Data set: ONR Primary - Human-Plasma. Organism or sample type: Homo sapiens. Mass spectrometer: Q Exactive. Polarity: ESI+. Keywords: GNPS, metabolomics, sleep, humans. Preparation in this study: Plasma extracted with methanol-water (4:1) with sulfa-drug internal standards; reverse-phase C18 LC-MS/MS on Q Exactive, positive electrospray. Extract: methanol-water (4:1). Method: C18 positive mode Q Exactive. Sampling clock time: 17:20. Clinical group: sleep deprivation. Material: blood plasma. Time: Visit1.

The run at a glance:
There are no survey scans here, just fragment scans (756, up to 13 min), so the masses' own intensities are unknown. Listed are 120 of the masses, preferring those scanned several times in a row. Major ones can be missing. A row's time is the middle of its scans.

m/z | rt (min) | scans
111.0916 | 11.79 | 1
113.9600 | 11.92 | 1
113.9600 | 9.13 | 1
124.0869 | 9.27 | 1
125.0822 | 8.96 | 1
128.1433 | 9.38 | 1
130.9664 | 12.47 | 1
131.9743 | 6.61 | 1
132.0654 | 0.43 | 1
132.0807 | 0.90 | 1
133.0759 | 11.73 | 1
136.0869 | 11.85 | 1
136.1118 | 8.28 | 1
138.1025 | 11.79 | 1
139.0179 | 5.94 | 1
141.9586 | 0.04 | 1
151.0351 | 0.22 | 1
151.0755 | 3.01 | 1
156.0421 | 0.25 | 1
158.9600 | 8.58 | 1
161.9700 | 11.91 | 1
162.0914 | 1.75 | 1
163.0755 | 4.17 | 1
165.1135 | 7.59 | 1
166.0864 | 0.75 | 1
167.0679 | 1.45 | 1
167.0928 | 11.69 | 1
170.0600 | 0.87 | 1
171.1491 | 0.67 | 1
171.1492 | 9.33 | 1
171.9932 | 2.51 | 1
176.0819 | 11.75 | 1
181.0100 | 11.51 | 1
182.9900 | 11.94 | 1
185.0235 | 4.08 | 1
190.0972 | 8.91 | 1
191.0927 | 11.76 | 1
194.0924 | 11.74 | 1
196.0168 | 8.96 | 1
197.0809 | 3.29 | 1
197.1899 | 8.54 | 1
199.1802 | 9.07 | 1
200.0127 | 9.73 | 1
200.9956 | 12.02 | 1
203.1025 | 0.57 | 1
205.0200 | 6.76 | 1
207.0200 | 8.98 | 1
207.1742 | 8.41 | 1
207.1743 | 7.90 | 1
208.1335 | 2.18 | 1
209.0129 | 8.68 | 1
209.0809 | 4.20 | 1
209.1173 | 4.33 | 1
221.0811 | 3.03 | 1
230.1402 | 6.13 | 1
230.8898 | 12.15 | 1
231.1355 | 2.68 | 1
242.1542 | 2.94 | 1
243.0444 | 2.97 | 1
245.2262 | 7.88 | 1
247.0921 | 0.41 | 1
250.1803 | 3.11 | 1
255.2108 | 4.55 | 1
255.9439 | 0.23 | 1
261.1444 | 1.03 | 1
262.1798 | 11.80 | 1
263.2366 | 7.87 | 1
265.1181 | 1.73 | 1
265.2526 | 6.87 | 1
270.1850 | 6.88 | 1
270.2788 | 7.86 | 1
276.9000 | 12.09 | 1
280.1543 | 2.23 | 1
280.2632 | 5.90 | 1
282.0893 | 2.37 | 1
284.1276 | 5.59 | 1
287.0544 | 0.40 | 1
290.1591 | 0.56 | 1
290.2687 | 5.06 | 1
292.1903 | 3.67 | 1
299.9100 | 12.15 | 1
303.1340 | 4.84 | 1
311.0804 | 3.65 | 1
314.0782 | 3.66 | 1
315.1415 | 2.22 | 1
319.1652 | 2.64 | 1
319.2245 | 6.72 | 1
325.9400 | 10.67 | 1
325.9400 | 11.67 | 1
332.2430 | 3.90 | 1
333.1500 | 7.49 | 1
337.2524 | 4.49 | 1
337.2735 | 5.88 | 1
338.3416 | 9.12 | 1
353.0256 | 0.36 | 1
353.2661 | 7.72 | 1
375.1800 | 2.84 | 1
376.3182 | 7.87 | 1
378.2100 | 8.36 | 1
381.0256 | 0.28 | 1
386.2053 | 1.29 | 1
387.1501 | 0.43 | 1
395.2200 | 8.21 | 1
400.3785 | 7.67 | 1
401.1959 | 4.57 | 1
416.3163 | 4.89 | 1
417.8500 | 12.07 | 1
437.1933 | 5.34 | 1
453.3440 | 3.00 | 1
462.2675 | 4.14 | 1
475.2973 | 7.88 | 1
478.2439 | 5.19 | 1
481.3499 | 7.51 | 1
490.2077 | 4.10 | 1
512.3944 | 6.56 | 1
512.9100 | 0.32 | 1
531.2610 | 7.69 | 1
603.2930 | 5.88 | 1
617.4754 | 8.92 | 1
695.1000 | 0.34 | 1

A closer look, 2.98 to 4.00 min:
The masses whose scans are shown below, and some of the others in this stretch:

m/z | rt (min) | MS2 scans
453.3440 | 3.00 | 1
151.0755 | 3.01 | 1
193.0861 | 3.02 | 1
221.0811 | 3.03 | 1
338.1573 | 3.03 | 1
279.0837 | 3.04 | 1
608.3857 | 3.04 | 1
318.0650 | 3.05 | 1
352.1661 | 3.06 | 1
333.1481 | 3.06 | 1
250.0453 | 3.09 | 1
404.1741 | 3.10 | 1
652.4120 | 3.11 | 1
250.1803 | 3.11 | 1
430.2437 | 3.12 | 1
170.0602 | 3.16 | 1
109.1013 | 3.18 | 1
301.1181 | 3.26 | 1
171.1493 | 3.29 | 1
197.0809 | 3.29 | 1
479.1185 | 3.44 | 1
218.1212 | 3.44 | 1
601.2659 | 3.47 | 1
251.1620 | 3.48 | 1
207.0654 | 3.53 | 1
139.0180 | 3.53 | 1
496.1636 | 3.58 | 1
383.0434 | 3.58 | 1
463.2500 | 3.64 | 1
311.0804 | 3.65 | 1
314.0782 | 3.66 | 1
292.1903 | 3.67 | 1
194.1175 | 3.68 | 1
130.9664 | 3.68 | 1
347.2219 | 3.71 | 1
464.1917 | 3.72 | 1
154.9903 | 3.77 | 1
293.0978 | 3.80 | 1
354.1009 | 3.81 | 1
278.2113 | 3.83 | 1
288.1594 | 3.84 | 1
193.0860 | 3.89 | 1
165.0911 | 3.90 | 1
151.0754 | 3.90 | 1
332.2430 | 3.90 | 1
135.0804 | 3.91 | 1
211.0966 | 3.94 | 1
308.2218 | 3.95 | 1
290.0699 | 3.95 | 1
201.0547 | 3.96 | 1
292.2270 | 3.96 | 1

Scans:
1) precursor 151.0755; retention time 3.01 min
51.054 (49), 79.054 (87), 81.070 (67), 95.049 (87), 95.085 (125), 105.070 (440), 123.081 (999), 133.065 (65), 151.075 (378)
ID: Ion formula C9H11O2+; adduct and structure open. Confidence 1.00.
Peak formulas, by exact mass: 79.054 C6H7+ (C3H4O2 lost) | 81.070 C6H9+ (C3H2O2 lost) | 95.049 C6H7O+ (C3H4O lost) | 95.085 C7H11+ (C2O2 lost) | 105.070 C8H9+ (CH2O2 lost) | 123.081 C8H11O+ (CO lost) | 133.065 C9H9O+ (H2O lost) | 151.075 C9H11O2+ (precursor)

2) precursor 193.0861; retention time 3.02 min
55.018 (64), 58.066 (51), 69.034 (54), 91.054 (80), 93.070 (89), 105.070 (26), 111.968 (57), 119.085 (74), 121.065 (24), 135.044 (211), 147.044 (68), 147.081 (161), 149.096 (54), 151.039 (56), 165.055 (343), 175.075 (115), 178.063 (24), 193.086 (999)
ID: Ion formula C11H13O3+; adduct and structure open. Confidence 1.00.
Peak formulas, by exact mass: 55.018 C3H3O+ (C8H10O2 lost) | 69.034 C4H5O+ (C7H8O2 lost) | 91.054 C7H7+ (C4H6O3 lost) | 93.070 C7H9+ (C4H4O3 lost) | 105.070 C8H9+ (C3H4O3 lost) | 119.085 C9H11+ (C2H2O3 lost) | 121.065 C8H9O+ (C3H4O2 lost) | 135.044 C8H7O2+ (C3H6O lost) | 147.044 C9H7O2+ (C2H6O lost) | 147.081 C10H11O+ (CH2O2 lost) | 149.096 C10H13O+ (CO2 lost) | 151.039 C8H7O3+ (C3H6 lost) | 165.055 C9H9O3+ (C2H4 lost) | 175.075 C11H11O2+ (H2O lost) | 193.086 C11H13O3+ (precursor)

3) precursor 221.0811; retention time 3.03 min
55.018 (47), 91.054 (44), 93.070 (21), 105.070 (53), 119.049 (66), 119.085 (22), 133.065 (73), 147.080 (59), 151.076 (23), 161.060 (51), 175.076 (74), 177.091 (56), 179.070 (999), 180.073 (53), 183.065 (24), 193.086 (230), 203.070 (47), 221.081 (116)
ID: Ion formula C12H13O4+; adduct and structure open. Confidence 1.00.
Peak formulas, by exact mass: 55.018 C3H3O+ (C9H10O3 lost) | 91.054 C7H7+ (C5H6O4 lost) | 105.070 C8H9+ (C4H4O4 lost) | 119.049 C8H7O+ (C4H6O3 lost) | 133.065 C9H9O+ (C3H4O3 lost) | 147.080 C10H11O+ (C2H2O3 lost) | 161.060 C10H9O2+ (C2H4O2 lost) | 175.076 C11H11O2+ (CH2O2 lost) | 177.091 C11H13O2+ (CO2 lost) | 179.070 C10H11O3+ (C2H2O lost) | 193.086 C11H13O3+ (CO lost) | 203.070 C12H11O3+ (H2O lost) | 221.081 C12H13O4+ (precursor)
Ranked candidates for C12H14O5 [M+H-H2O]+: 27% 3-carboxy-4-methyl-5-propylene-2-furanpropanoic acid, CC=Cc1oc(CCC(=O)O)c(C(=O)O)c1C | 5% 3,4-dimethyl-5-carboxyethyl-2-furanacrylic acid, Cc1c(C=CC(=O)O)oc(CCC(=O)O)c1C | 68% not listed

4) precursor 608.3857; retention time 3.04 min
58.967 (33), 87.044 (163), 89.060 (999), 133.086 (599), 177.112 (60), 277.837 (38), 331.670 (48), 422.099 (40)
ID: [M+NH4]+ of C26H54O14: HO-PEG13-OH, OCCOCCOCCOCCOCCOCCOCCOCCOCCOCCOCCOCCOCCO. Confidence 0.96.
Peak formulas, by exact mass: 87.044 C4H7O2+ | 89.060 C4H9O2+ (*CCOCCO) | 133.086 C6H13O3+ (*CCOCCOCCO) | 177.112 C8H17O4+ (*CCOCCOCCOCCO)
Ranked candidates for C26H54O14 [M+NH4]+: 96% HO-PEG13-OH, OCCOCCOCCOCCOCCOCCOCCOCCOCCOCCOCCOCCOCCO | 4% not listed

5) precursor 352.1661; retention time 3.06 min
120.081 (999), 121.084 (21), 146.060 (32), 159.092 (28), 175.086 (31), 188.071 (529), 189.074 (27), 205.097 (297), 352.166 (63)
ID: Level 2: H-phe-trp-oh | C20H21N3O3 | [M+H]+ | NC(Cc1ccccc1)C(=O)NC(Cc1c[nH]c2ccccc12)C(=O)O.
Peak formulas, by exact mass: 120.081 C8H10N+ phenylalanine immonium | 146.060 C9H8NO+ | 159.092 C10H11N2+ tryptophan immonium | 175.086 C10H11N2O+ (C10H11NO2 lost) | 188.071 C11H10NO2+ (*C(Cc1c[nH]c2ccccc12)C(=O)O) | 205.097 C11H13N2O2+ (*NC(Cc1c[nH]c2ccccc12)C(=O)O) | 352.166 C20H22N3O3+ (precursor)

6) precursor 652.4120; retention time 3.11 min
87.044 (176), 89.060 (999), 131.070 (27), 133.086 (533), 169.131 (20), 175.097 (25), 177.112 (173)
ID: Tentative: HO-PEG14-OH (C28H58O15, [M+NH4]+), OCCOCCOCCOCCOCCOCCOCCOCCOCCOCCOCCOCCOCCOCCO, or a close isomer.
Peak formulas, by exact mass: 87.044 C4H7O2+ | 89.060 C4H9O2+ | 131.070 C6H11O3+ | 133.086 C6H13O3+ | 175.097 C8H15O4+ | 177.112 C8H17O4+

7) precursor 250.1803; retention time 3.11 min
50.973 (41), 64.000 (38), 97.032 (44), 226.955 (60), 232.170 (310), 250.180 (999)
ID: Ion formula C15H24NO2+; adduct and structure open. Confidence 0.98.
Peak formulas, by exact mass: 232.170 C15H22NO+ (H2O lost) | 250.180 C15H24NO2+ (precursor)

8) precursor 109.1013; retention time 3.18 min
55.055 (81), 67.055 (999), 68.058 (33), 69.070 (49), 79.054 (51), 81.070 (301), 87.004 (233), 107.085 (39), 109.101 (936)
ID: Ion formula C8H13+; adduct and structure open. Confidence 1.00.
Peak formulas, by exact mass: 55.055 C4H7+ (C4H6 lost) | 67.055 C5H7+ (C3H6 lost) | 69.070 C5H9+ (C3H4 lost) | 79.054 C6H7+ (C2H6 lost) | 81.070 C6H9+ (C2H4 lost) | 109.101 C8H13+ (precursor)

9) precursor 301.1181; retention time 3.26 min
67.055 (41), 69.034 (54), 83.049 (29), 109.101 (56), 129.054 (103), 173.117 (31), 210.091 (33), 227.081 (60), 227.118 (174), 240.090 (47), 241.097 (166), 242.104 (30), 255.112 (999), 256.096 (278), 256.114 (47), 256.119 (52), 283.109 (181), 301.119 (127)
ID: Ion C16H17N2O4+, likely [M+H]+ of C16H16N2O4; structure open. Confidence 0.82.
Peak formulas, by exact mass: 67.055 C5H7+ | 69.034 C4H5O+ | 109.101 C8H13+ (C8H4N2O4 lost) | 129.054 C6H9O3+ (C10H8N2O lost) | 227.081 C13H11N2O2+ (C3H6O2 lost) | 227.118 C14H15N2O+ (C2H2O3 lost) | 241.097 C14H13N2O2+ (C2H4O2 lost) | 255.112 C15H15N2O2+ (CH2O2 lost) | 256.096 C15H14NO3+ (CH3NO lost) | 301.119 C16H17N2O4+ (precursor)
Ranked candidates for C16H16N2O4 [M+H]+: 5% C=CC1=C(C)C(=CC2=C(C)C(=CCC(=O)O)C(=O)N2)NC1=O (in silico) | 5% C=CC1=C(C)C(=O)NC1=CC1=C(C)C(=CCC(=O)O)C(=O)N1 (in silico) | 90% not listed

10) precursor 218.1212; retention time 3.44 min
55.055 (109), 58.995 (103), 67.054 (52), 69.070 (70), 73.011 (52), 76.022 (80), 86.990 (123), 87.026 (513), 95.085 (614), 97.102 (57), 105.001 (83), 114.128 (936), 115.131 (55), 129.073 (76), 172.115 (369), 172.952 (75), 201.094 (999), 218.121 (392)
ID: Ion C10H20NO2S+, likely [M+H]+ of C10H19NO2S; structure open. Confidence 0.98. Likely class: Carboxylic acids and derivatives.
Peak formulas, by exact mass: 55.055 C4H7+ (C6H13NO2S lost) | 58.995 C2H3S+ (C8H17NO2 lost) | 67.054 C5H7+ (C5H13NO2S lost) | 69.070 C5H9+ (C5H11NO2S lost) | 73.011 C3H5S+ (C7H15NO2 lost) | 76.022 C2H6NS+ (C8H14O2 lost) | 86.990 C3H3OS+ (C7H17NO lost) | 87.026 C4H7S+ (C6H13NO2 lost) | 95.085 C7H11+ (C3H9NO2S lost) | 97.102 C7H13+ (C3H7NO2S lost) | 105.001 C3H5O2S+ (C7H15N lost) | 114.128 C7H16N+ (C3H4O2S lost) | 129.073 C7H13S+ (C3H7NO2 lost) | 172.115 C9H18NS+ (CH2O2 lost) | 201.094 C10H17O2S+ (NH3 lost) | 218.121 C10H20NO2S+ (precursor)
Ranked candidates for C10H19NO2S [M+H]+: 38% 2-hexyl-1,3-thiazolidine-4-carboxylic acid, CCCCCCC1NC(C(=O)O)CS1 | 62% not listed

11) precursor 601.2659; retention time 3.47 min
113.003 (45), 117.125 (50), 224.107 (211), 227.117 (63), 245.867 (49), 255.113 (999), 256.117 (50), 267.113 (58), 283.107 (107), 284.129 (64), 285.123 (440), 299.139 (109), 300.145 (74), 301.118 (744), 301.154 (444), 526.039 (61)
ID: Ion C33H37N4O7+, likely [M+H]+ of C33H36N4O7; structure open. Confidence 0.97.
Peak formulas, by exact mass: 224.107 C15H14NO+ | 227.117 C14H15N2O+ | 255.113 C15H15N2O2+ | 267.113 C16H15N2O2+ | 283.107 C16H15N2O3+ | 284.129 C17H18NO3+ | 285.123 C16H17N2O3+ | 299.139 C17H19N2O3+ | 301.118 C16H17N2O4+ | 301.154 C17H21N2O3+

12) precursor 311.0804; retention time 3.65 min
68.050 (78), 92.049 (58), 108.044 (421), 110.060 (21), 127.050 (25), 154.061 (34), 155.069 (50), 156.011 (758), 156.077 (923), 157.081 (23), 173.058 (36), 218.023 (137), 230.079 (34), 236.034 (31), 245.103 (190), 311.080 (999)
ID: Neutral formula C12H14N4O4S ([M+H]+); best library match Sulfadimethoxine, SMILES COc1cc(NS(=O)(=O)c2ccc(N)cc2)nc(OC)n1. The spectrum does not separate it from Sulfadoxine (COc1ncnc(NS(=O)(=O)c2ccc(N)cc2)c1OC).
Peak formulas, by exact mass: 92.049 C6H6N+ | 108.044 C6H6NO+ | 110.060 C6H8NO+ | 127.050 C5H7N2O2+ (C7H8N2O2S lost) | 154.061 C6H8N3O2+ (C6H7NO2S lost) | 156.011 C6H6NO2S+ (C6H9N3O2 lost) | 156.077 C6H10N3O2+ (C6H5NO2S lost) | 218.023 C6H8N3O4S+ (C6H7N lost) | 245.103 C12H13N4O2+ (H2O2S lost) | 311.080 C12H15N4O4S+ (precursor)

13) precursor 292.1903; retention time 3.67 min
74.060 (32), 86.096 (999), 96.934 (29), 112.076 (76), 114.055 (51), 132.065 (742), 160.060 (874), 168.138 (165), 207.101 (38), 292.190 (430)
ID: Ion formula probably C17H26NO3+. Another ion of the same compound would help confirm this. Confidence 0.61.
Peak formulas, by exact mass: 86.096 C5H12N+ | 112.076 C6H10NO+ (C11H16O2 lost) | 114.055 C5H8NO2+ (C12H18O lost) | 132.065 C5H10NO3+ (C12H16 lost) | 168.138 C10H18NO+ (C7H8O2 lost) | 292.190 C17H26NO3+ (precursor)

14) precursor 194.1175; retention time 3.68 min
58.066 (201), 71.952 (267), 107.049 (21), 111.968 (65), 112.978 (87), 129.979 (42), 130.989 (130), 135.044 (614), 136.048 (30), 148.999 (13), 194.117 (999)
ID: Ion C11H16NO2+, likely [M]+ of C11H16NO2; structure open. Confidence 0.81.
Peak formulas, by exact mass: 58.066 C3H8N+ (C8H8O2 lost) | 135.044 C8H7O2+ (C3H9N lost) | 194.117 C11H16NO2+ (precursor)
Ranked candidates for C11H16NO2 [M]+: 48% (4-carboxyphenyl)methyl-trimethylazanium, C[N+](C)(C)Cc1ccc(C(=O)O)cc1 | 3% (3-carboxyphenyl)methyl-trimethylazanium, C[N+](C)(C)Cc1cccc(C(=O)O)c1 | 49% not listed

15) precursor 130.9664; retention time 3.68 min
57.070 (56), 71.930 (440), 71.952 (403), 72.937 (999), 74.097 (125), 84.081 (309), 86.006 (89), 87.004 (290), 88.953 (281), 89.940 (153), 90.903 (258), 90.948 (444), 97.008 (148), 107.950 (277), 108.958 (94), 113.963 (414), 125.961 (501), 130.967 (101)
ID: Likely inorganic or metal-containing ion. Confidence 0.80.

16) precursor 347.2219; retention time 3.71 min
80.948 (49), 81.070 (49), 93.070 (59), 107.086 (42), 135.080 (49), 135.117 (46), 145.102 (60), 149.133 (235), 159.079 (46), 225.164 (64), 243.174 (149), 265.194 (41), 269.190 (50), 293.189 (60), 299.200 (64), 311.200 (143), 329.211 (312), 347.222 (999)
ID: Ion formula C21H31O4+; adduct and structure open. Confidence 1.00. Likely class: Steroids and steroid derivatives.
Peak formulas, by exact mass: 81.070 C6H9+ | 93.070 C7H9+ | 107.086 C8H11+ | 135.080 C9H11O+ | 135.117 C10H15+ | 145.102 C11H13+ | 149.133 C11H17+ (C10H14O4 lost) | 159.079 C11H11O+ (C10H20O3 lost) | 225.164 C17H21+ (C4H10O4 lost) | 243.174 C17H23O+ (C4H8O3 lost) | 269.190 C19H25O+ (C2H6O3 lost) | 293.189 C21H25O+ (3 H2O lost) | 299.200 C20H27O2+ (CH4O2 lost) | 311.200 C21H27O2+ (2 H2O lost) | 329.211 C21H29O3+ (H2O lost) | 347.222 C21H31O4+ (precursor)
Ranked candidates: 19% Tetrahydrocortisone, CC12CCC(O)CC1CCC1C2C(=O)CC2(C)C1CCC2(O)C(=O)CO as [M+H-H2O]+ | 9% CC12CCCC=C1CCC1C2C(=O)CC2(C)C1CCC2(O)C(=O)CO as [M+H]+ | 6% 21-hydroxy-5beta-pregnane-3,11,20-trione, CC12CC(=O)C3C(CCC4CC(=O)CCC43C)C1CCC2C(=O)CO as [M+H]+ | 66% not listed

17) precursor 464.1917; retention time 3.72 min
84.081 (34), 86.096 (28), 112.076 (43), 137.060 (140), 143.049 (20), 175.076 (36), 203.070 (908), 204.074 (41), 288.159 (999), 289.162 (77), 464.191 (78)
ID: Ion C23H30NO9+, likely [M+H]+ of C23H29NO9; structure open. Confidence 0.99. Likely class: Organooxygen compounds.
Peak formulas, by exact mass: 112.076 C6H10NO+ | 137.060 C8H9O2+ | 203.070 C12H11O3+ | 288.159 C17H22NO3+ (C6H8O6 lost) | 464.191 C23H30NO9+ (precursor)
Ranked candidates for C23H29NO9 [M+H]+: 21% COc1cc(C=CC=CC(=O)N2CCCCC2)ccc1OC1OC(C(=O)O)C(O)C(O)C1O (in silico) | 3% COc1ccc(C=CC=CC(=O)N2CCCCC2)cc1OC1OC(C(=O)O)C(O)C(O)C1O (in silico) | 76% not listed

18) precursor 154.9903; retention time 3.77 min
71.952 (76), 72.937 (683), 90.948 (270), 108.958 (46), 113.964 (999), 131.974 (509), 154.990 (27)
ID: Likely inorganic or metal-containing ion. Confidence 0.80.

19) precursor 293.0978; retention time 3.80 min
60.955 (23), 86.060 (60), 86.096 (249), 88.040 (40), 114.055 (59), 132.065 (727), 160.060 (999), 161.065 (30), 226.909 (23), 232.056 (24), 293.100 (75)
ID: [M+H]+ of EDTA (C10H16N2O8); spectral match. O=C(O)CN(CCN(CC(=O)O)CC(=O)O)CC(=O)O.
Peak formulas, by exact mass: 86.060 C4H8NO+ | 88.040 C3H6NO2+ | 114.055 C5H8NO2+ (C5H9NO6 lost) | 132.065 C5H10NO3+ (C5H7NO5 lost) | 160.060 C6H10NO4+ (*CCN(CC(=O)O)CC(=O)O) | 293.100 C10H17N2O8+ (precursor)

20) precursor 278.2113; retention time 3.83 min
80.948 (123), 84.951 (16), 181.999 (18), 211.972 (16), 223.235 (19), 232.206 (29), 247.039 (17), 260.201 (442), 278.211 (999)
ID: Ion C17H28NO2+, likely [M+H]+ of C17H27NO2; structure open. Confidence 0.83.
Peak formulas, by exact mass: 232.206 C16H26N+ (CH2O2 lost) | 260.201 C17H26NO+ (H2O lost) | 278.211 C17H28NO2+ (precursor)

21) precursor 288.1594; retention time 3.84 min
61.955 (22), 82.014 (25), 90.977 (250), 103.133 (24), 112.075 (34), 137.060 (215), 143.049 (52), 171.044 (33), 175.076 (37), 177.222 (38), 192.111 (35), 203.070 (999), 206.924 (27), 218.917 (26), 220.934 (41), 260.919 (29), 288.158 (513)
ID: Ion formula C17H22NO3+; adduct and structure open. Confidence 0.99.
Peak formulas, by exact mass: 137.060 C8H9O2+ (C9H13NO lost) | 143.049 C10H7O+ (C7H15NO2 lost) | 203.070 C12H11O3+ (C5H11N lost) | 288.158 C17H22NO3+ (precursor)

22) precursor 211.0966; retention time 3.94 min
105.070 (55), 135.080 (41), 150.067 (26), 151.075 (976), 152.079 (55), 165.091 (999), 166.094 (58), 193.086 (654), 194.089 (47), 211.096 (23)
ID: [M+H]+ of C11H14O4; a weak lead is 3-(3,5-dimethoxyphenyl)propanoic acid, COc1cc(CCC(=O)O)cc(OC)c1 or something close to it. Confidence 0.51. Likely class: Phenylpropanoic acids.
Peak formulas, by exact mass: 105.070 C8H9+ (C3H6O4 lost) | 135.080 C9H11O+ (C2H4O3 lost) | 151.075 C9H11O2+ (C2H4O2 lost) | 165.091 C10H13O2+ (CH2O2 lost) | 193.086 C11H13O3+ (H2O lost) | 211.096 C11H15O4+ (precursor)
Ranked candidates for C11H14O4 [M+H]+: 38% 3-(3,5-dimethoxyphenyl)propanoic acid, COc1cc(CCC(=O)O)cc(OC)c1 | 62% not listed

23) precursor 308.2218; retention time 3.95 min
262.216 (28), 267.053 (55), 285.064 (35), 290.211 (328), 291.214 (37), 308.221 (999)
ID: Ion formula C18H30NO3+; adduct and structure open. This scan alone may not settle the call. Confidence 0.96.
Peak formulas, by exact mass: 262.216 C17H28NO+ (CH2O2 lost) | 290.211 C18H28NO2+ (H2O lost) | 308.221 C18H30NO3+ (precursor)
Ranked candidates for C18H29NO3 [M+H]+: 15% O=C(O)CC1(CN2CC3(CCCCC3)CC2=O)CCCCC1 | 85% not listed

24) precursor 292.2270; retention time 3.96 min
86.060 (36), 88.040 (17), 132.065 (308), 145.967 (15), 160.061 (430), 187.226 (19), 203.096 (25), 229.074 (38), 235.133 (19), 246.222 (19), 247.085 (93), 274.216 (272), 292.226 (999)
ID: Ion formula probably C18H30NO2+.

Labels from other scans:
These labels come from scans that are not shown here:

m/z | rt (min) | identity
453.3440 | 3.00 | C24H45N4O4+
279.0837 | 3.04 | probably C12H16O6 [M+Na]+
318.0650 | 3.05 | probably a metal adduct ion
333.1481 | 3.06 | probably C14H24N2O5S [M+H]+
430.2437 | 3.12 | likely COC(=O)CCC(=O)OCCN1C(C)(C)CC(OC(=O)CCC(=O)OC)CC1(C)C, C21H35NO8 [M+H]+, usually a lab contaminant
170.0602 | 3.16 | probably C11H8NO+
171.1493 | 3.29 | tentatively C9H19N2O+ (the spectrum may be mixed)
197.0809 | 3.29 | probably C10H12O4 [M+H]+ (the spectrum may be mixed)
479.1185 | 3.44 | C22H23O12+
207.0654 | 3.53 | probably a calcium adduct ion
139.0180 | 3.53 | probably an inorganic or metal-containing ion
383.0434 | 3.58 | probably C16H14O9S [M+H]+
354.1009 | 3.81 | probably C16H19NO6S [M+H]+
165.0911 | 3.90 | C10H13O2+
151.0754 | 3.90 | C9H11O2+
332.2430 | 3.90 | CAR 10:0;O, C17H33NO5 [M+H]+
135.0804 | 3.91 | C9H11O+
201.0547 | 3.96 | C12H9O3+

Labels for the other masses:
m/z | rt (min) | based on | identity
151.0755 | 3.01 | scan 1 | C9H11O2+
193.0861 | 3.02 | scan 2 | C11H13O3+
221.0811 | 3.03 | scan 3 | C12H13O4+
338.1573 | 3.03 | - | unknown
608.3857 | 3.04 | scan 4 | HO-PEG13-OH, C26H54O14 [M+NH4]+, usually a lab contaminant
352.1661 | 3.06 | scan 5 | putatively H-phe-trp-oh, C20H21N3O3 [M+H]+
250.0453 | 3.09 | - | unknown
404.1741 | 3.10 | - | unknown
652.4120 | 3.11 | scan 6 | tentatively HO-PEG14-OH or an isomer, C28H58O15 [M+NH4]+, usually a lab contaminant
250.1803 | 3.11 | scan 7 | C15H24NO2+
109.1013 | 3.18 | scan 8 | C8H13+
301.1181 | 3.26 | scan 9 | probably C16H16N2O4 [M+H]+
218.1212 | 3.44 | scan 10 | probably C10H19NO2S [M+H]+
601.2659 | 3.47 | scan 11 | probably C33H36N4O7 [M+H]+
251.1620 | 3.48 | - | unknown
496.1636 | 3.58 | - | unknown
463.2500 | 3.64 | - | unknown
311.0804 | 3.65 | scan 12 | putatively Sulfadimethoxine or an isomer, C12H14N4O4S [M+H]+, often an added standard
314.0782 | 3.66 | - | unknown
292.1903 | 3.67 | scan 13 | tentatively C17H26NO3+
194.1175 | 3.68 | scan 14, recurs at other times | probably C11H16NO2 [M]+ (perhaps background, or a peak's tail)
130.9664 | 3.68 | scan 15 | probably an inorganic or metal-containing ion
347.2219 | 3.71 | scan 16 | C21H31O4+
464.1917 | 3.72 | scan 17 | probably C23H29NO9 [M+H]+
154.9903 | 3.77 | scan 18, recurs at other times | probably an inorganic or metal-containing ion (perhaps background, or a peak's tail)
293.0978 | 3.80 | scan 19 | putatively EDTA, C10H16N2O8 [M+H]+, usually a lab contaminant
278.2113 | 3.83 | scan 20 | probably C17H27NO2 [M+H]+
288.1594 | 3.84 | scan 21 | C17H22NO3+
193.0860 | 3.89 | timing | probably [M+H-H2O]+ of the molecule that gives 211.0966 (tentatively 3-(3,5-dimethoxyphenyl)propanoic acid or an isomer)
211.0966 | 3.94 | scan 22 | tentatively 3-(3,5-dimethoxyphenyl)propanoic acid or an isomer, C11H14O4 [M+H]+
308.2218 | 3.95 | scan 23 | probably C18H30NO3+
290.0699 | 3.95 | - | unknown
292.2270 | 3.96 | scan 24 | tentatively C18H30NO2+

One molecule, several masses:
- At 3.94 min, 2 masses probably come from one molecule, tentatively 3-(3,5-dimethoxyphenyl)propanoic acid or an isomer (C11H14O4): 211.0966 [M+H]+ and 193.0860 [M+H-H2O]+.